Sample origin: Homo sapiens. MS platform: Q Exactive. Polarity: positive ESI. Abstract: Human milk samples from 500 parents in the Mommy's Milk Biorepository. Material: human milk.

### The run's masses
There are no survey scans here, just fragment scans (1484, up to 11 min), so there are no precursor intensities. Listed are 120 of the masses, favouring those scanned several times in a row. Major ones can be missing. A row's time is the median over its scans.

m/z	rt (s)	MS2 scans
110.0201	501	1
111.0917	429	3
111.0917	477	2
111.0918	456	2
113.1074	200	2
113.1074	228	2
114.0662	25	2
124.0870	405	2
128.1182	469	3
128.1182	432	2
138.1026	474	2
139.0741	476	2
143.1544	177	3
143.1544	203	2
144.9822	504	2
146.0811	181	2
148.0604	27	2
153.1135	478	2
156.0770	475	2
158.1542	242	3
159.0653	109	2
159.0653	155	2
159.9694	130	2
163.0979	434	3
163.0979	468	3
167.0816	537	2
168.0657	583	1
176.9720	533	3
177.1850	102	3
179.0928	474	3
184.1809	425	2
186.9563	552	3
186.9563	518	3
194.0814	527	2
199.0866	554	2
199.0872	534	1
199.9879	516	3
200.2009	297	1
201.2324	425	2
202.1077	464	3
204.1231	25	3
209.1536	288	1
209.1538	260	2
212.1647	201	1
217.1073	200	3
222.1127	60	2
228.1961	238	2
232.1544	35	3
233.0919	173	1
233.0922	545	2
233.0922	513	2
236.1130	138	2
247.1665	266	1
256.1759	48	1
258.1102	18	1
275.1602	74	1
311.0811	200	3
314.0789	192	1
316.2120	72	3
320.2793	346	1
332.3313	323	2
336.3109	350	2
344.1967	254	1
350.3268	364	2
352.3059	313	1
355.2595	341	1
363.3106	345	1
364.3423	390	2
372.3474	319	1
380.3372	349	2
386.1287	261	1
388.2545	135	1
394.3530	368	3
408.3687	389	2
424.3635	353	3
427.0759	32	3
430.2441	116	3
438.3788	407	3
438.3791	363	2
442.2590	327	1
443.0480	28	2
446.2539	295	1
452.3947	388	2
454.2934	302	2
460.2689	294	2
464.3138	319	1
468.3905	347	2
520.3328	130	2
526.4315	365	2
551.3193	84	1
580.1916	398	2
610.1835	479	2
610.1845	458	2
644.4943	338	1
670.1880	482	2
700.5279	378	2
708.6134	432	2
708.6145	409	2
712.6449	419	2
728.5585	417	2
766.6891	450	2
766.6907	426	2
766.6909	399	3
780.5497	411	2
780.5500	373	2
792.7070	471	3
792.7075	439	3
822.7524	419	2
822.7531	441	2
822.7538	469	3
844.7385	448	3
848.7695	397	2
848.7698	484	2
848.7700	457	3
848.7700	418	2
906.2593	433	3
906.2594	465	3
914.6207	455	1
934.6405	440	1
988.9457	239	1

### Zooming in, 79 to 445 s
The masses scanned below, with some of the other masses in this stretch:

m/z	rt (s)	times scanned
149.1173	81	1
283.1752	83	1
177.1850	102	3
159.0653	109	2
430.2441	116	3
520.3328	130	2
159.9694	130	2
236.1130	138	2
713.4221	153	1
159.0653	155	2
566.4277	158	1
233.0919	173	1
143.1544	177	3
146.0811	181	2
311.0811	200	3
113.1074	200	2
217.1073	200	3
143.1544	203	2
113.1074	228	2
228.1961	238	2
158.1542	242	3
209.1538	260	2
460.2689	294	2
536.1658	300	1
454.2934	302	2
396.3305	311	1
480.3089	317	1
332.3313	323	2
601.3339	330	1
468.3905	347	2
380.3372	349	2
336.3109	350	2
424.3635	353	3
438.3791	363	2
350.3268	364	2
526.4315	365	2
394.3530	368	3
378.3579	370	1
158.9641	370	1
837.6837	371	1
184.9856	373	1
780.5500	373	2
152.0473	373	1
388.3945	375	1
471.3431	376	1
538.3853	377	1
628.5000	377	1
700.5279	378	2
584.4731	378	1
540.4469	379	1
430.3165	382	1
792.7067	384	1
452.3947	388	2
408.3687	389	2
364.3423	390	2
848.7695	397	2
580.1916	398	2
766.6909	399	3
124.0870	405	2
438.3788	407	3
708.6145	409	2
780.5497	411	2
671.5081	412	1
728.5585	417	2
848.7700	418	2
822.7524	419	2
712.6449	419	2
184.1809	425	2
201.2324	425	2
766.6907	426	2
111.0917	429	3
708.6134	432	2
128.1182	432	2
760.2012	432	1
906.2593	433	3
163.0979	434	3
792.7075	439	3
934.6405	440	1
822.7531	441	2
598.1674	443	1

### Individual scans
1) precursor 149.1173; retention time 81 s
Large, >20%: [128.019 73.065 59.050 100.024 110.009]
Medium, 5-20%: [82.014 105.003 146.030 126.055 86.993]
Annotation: Likely formula C7H16O3 ([M+H]+, ion C7H17O3+).

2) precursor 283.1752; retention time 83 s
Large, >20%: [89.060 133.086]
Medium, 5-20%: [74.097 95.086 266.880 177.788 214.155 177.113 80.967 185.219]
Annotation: Likely Hexaethylene glycol, OCCOCCOCCOCCOCCOCCO (C12H26O7, [M+H]+). Estimated probability 0.90. Likely class: Organooxygen compounds.
Candidates for C12H26O7 [M+H]+, with the chance of each:
0.90 Hexaethylene glycol, OCCOCCOCCOCCOCCOCCO
0.10 not listed
Peaks:
89.060 = C4H9O2+ (*CCOCCO)
95.086 = C7H11+
133.086 = C6H13O3+ (*CCOCCOCCO)
177.113 = C8H17O4+ (*CCOCCOCCOCCO)

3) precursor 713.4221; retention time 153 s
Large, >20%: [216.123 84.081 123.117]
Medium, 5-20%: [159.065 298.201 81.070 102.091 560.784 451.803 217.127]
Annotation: Tentative composition C36H61N2O12+. Estimated probability 0.67.
Peaks:
81.070 = C6H9+
84.081 = C5H10N+
102.091 = C5H12NO+
123.117 = C9H15+
159.065 = C7H11O4+
216.123 = C10H18NO4+
298.201 = C16H28NO4+

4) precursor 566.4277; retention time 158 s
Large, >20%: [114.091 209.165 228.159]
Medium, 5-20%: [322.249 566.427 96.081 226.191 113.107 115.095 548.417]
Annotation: [M+H]+ of C30H55N5O5; best candidate, uncertain: O=C1CCCCCNC(=O)CCCCCNC(=O)CCCCCNC(=O)CCCCCNC(=O)CCCCCN1. Estimated probability 0.56.
Candidates for C30H55N5O5 [M+H]+, with the chance of each:
0.56 O=C1CCCCCNC(=O)CCCCCNC(=O)CCCCCNC(=O)CCCCCNC(=O)CCCCCN1
0.44 not listed
Peaks:
96.081 = C6H10N+
113.107 = C6H13N2+
114.091 = C6H12NO+
209.165 = C12H21N2O+
226.191 = C12H24N3O+
228.159 = C12H22NO3+
322.249 = C18H32N3O2+
548.417 = C30H54N5O4+ loss of H2O
566.427 = precursor

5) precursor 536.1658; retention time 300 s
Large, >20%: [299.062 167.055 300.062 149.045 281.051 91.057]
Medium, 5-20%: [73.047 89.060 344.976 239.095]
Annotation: By mass alone: 149.045 C5H9O5+, 89.060 C4H9O2+.

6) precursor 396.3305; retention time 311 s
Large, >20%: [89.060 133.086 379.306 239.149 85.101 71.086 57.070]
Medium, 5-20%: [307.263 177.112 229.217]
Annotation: [M+NH4]+ of C20H42O6; a weak lead is 2-[2-[2-[2-(2-decoxyethoxy)ethoxy]ethoxy]ethoxy]ethanol, CCCCCCCCCCOCCOCCOCCOCCOCCO or something close to it. Estimated probability 0.51. Likely class: Organooxygen compounds.
Peaks:
57.070 = C4H9+
71.086 = C5H11+
85.101 = C6H13+
89.060 = C4H9O2+
133.086 = C6H13O3+
177.112 = C8H17O4+
239.149 = C10H23O6+
307.263 = C20H35O2+
379.306 = C20H43O6+ loss of NH3

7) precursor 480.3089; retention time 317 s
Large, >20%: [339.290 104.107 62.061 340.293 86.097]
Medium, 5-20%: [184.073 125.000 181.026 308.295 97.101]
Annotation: The ion is C23H47NO7P+. A better scan would help confirm this. Estimated probability 0.97.
Peaks:
62.061 = C2H8NO+
86.097 = C5H12N+
97.101 = C7H13+
104.107 = C5H14NO+
125.000 = C2H6O4P+
181.026 = C5H10O5P+
184.073 = C5H15NO4P+
308.295 = C20H38NO+
339.290 = C21H39O3+

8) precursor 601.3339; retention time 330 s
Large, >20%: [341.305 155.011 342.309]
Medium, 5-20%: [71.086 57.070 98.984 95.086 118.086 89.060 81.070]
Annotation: Likely the lipid LPI 18:0 (C27H53O12P, [M+H]+). Estimated probability 0.71.
Peaks:
57.070 = C4H9+
71.086 = C5H11+
81.070 = C6H9+
89.060 = C4H9O2+
95.086 = C7H11+
98.984 = H4O4P+
155.011 = C3H8O5P+
341.305 = C21H41O3+

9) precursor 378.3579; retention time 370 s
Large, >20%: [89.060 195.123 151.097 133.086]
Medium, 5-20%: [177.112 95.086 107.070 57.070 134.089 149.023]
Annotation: Tentative composition C21H48NO4+. Estimated probability 0.62.
Candidates for C21H44O4 [M+NH4]+, with the chance of each:
0.47 2-[2-(2-pentadecoxyethoxy)ethoxy]ethanol, CCCCCCCCCCCCCCCOCCOCCOCCO
0.53 not listed
Peaks:
57.070 = C4H9+
95.086 = C7H11+
107.070 = C4H11O3+
151.097 = C6H15O4+

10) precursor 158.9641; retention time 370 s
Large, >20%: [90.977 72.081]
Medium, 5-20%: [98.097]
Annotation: Reads as salt cluster ion. A better scan would help confirm this. Estimated probability 0.78.

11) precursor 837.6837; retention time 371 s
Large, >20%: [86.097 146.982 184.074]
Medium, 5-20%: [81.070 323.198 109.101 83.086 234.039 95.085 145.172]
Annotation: By mass alone: 109.101 C8H13+, 95.085 C7H11+, 86.097 C5H12N+, 83.086 C6H11+, 81.070 C6H9+.

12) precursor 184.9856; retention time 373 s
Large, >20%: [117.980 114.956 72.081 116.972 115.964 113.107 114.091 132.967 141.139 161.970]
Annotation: Reads as inorganic or metal-containing ion. A better scan would help confirm this. Estimated probability 0.78.

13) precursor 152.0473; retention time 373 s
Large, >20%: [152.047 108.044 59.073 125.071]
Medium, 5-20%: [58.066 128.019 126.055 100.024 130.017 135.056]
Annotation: The ion is C6H11KNO+. This ion alone may not settle the call.

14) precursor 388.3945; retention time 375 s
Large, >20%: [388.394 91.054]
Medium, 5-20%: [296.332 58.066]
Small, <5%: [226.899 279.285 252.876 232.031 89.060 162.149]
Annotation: Ranked ion formulas (unconfirmed): C27H50N+, score 0.76. Under C27H50N+: peaks explained: 296.332 C20H42N+, 91.054 C7H7+, 58.066 C3H8N+.

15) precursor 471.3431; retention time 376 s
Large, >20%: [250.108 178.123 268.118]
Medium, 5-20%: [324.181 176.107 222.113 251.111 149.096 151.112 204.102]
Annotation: By mass alone: 151.112 C10H15O+, 149.096 C10H13O+. Ranked ion formulas (unconfirmed): C25H47N2O6+, score 0.12.

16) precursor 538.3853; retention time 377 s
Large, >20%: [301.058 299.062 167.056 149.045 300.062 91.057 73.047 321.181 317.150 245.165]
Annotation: By mass alone: 149.045 C5H9O5+.

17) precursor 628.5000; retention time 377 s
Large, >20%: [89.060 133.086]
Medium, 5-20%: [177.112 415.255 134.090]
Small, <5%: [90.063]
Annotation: [M+NH4]+ of C32H66O10; a weak lead is CCCCCCCCCCCCCCOCCOCCOCCOCCOCCOCCOCCOCCOCCO or something close to it. Estimated probability 0.65. Likely class: Organooxygen compounds.
Peaks:
89.060 = C4H9O2+
133.086 = C6H13O3+
177.112 = C8H17O4+
415.255 = C18H39O10+

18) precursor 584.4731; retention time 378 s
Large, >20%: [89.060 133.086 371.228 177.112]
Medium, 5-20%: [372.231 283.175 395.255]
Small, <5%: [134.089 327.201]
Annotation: [M+NH4]+ of C30H62O9; a weak lead is CCCCCCCCCCCCCCOCCOCCOCCOCCOCCOCCOCCOCCO or something close to it. Estimated probability 0.58. Likely class: Organooxygen compounds.
Peaks:
89.060 = C4H9O2+
133.086 = C6H13O3+
177.112 = C8H17O4+
283.175 = C12H27O7+
327.201 = C14H31O8+
371.228 = C16H35O9+

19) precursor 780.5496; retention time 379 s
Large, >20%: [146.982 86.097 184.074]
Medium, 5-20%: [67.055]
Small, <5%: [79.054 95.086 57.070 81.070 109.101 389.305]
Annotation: Likely formula C42H80NO8P ([M+Na]+, ion C42H80NNaO8P+). Estimated probability 0.85.
Peaks:
57.070 = C4H9+
67.055 = C5H7+
79.054 = C6H7+
81.070 = C6H9+
86.097 = C5H12N+
95.086 = C7H11+
109.101 = C8H13+
146.982 = C2H5NaO4P+
389.305 = C25H41O3+

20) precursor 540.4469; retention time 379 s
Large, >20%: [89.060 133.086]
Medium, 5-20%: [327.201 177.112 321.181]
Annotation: [M+NH4]+ of C28H58O8; a weak lead is CCCCCCCCCCCCCCOCCOCCOCCOCCOCCOCCOCCO or something close to it. Estimated probability 0.59.
Peaks:
327.201 = C14H31O8+

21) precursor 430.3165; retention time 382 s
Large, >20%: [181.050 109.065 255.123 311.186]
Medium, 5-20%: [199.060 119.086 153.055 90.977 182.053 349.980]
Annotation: By mass alone: 153.055 C8H9O3+, 119.086 C9H11+, 109.065 C7H9O+.

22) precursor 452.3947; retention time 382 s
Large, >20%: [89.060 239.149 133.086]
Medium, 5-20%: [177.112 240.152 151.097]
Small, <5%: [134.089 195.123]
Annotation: [M+NH4]+ of C24H50O6; probably CCCCCCCCCCCCCCOCCOCCOCCOCCOCCO or a near isomer. Estimated probability 0.75. Likely class: Organooxygen compounds.
Peaks:
151.097 = C6H15O4+
195.123 = C8H19O5+
239.149 = C10H23O6+

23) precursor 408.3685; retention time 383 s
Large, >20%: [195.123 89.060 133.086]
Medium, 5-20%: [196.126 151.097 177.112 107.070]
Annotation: [M+NH4]+ of C22H46O5; a weak lead is 2-[2-[2-(2-tetradecoxyethoxy)ethoxy]ethoxy]ethanol, CCCCCCCCCCCCCCOCCOCCOCCOCCO or something close to it. Estimated probability 0.64. Likely class: Organooxygen compounds.
Peaks:
107.070 = C4H11O3+
151.097 = C6H15O4+
195.123 = C8H19O5+

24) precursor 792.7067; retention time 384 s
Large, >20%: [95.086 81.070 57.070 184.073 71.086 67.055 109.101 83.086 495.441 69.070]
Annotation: By mass alone: 109.101 C8H13+, 95.086 C7H11+, 83.086 C6H11+, 81.070 C6H9+, 71.086 C5H11+, 69.070 C5H9+, 67.055 C5H7+, 57.070 C4H9+.

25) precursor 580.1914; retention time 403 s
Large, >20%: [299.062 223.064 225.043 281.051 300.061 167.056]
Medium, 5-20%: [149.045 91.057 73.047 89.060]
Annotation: By mass alone: 149.045 C5H9O5+, 89.060 C4H9O2+.

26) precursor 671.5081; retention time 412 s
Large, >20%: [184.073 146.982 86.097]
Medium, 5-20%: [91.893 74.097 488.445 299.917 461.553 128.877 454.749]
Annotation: Tentative composition C35H73N2NaO6P+. This ion alone may not settle the call. Estimated probability 0.69.
Peaks:
74.097 = C4H12N+
86.097 = C5H12N+
146.982 = C2H5NaO4P+
488.445 = C30H59NNaO2+

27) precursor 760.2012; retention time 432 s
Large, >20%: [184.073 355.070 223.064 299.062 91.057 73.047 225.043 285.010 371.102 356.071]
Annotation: Unassigned.

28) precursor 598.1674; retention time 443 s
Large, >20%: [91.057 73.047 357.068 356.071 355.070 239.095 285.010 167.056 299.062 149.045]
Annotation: Reads as siloxane background ion. Estimated probability 0.95.

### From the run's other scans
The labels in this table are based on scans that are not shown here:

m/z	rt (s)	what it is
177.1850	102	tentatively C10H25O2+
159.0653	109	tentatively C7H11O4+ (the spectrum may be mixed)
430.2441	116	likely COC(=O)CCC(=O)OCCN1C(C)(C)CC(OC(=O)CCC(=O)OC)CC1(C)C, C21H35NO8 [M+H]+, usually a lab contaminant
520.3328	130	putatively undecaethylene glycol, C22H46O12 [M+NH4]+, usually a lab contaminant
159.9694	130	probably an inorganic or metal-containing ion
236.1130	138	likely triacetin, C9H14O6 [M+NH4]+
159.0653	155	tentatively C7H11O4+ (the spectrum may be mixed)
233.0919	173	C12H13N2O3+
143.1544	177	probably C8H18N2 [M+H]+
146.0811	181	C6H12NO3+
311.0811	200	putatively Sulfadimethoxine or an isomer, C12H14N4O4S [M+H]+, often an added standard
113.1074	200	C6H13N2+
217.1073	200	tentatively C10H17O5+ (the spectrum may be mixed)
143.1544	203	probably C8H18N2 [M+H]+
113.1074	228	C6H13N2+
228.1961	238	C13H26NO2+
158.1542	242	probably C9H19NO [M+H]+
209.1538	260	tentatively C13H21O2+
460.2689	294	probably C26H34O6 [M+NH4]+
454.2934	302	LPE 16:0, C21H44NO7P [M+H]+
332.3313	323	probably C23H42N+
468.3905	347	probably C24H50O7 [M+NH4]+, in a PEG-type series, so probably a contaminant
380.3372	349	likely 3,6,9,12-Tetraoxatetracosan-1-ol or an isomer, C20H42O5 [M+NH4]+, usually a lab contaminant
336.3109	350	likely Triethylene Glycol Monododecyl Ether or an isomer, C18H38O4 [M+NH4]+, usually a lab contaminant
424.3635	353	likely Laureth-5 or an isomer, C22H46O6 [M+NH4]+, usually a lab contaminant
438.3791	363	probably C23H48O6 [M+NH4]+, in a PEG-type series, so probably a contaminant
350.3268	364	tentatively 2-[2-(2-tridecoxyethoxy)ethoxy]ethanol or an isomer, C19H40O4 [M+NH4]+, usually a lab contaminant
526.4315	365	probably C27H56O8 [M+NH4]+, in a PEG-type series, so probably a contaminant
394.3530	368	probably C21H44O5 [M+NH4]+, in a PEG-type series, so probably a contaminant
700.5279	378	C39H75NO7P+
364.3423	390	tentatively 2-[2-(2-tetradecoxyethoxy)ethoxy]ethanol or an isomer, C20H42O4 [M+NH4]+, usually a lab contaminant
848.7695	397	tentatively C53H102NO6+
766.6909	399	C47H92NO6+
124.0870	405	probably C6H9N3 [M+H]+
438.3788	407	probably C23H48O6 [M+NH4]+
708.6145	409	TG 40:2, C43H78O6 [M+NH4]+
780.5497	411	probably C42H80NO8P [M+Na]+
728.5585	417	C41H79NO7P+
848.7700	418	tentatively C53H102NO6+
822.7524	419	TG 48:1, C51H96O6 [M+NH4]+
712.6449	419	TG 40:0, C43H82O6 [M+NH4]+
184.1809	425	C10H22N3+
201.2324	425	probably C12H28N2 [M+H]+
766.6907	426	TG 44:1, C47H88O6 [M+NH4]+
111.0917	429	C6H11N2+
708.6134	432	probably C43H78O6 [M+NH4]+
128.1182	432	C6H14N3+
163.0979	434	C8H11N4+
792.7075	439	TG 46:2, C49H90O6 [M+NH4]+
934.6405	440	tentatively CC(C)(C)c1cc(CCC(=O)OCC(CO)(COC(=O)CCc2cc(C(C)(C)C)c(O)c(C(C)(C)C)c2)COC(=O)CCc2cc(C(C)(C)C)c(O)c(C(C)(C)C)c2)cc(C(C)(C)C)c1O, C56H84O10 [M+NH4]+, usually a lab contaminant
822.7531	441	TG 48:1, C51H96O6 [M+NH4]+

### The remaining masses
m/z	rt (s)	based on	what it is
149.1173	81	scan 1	probably C7H16O3 [M+H]+
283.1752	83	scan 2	likely Hexaethylene glycol, C12H26O7 [M+H]+, usually a lab contaminant
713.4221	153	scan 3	tentatively C36H61N2O12+
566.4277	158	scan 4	tentatively O=C1CCCCCNC(=O)CCCCCNC(=O)CCCCCNC(=O)CCCCCNC(=O)CCCCCN1, C30H55N5O5 [M+H]+, usually a lab contaminant
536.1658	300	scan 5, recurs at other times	no label (perhaps background, or a peak's tail)
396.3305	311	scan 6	tentatively 2-[2-[2-[2-(2-decoxyethoxy)ethoxy]ethoxy]ethoxy]ethanol or an isomer, C20H42O6 [M+NH4]+, usually a lab contaminant
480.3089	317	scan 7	probably C23H47NO7P+
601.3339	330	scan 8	likely LPI 18:0, C27H53O12P [M+H]+
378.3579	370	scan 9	tentatively C21H48NO4+
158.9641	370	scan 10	probably a salt cluster ion
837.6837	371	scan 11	no label
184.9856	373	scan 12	probably an inorganic or metal-containing ion
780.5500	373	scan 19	probably C42H80NO8P [M+Na]+
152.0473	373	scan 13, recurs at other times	probably C6H11KNO+ (perhaps background, or a peak's tail)
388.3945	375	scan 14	no label
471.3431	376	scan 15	no label
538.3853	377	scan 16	no label
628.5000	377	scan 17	tentatively CCCCCCCCCCCCCCOCCOCCOCCOCCOCCOCCOCCOCCOCCO or an isomer, C32H66O10 [M+NH4]+, usually a lab contaminant
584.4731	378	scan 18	tentatively CCCCCCCCCCCCCCOCCOCCOCCOCCOCCOCCOCCOCCO or an isomer, C30H62O9 [M+NH4]+, usually a lab contaminant
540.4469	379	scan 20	tentatively CCCCCCCCCCCCCCOCCOCCOCCOCCOCCOCCOCCO or an isomer, C28H58O8 [M+NH4]+, usually a lab contaminant
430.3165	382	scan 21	no label
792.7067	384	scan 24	no label
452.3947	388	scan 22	likely CCCCCCCCCCCCCCOCCOCCOCCOCCOCCO or an isomer, C24H50O6 [M+NH4]+, usually a lab contaminant
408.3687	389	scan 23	tentatively 2-[2-[2-(2-tetradecoxyethoxy)ethoxy]ethoxy]ethanol or an isomer, C22H46O5 [M+NH4]+, usually a lab contaminant
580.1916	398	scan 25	no label
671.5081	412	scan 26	tentatively C35H73N2NaO6P+
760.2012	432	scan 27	no label
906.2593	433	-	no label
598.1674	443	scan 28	probably a siloxane background ion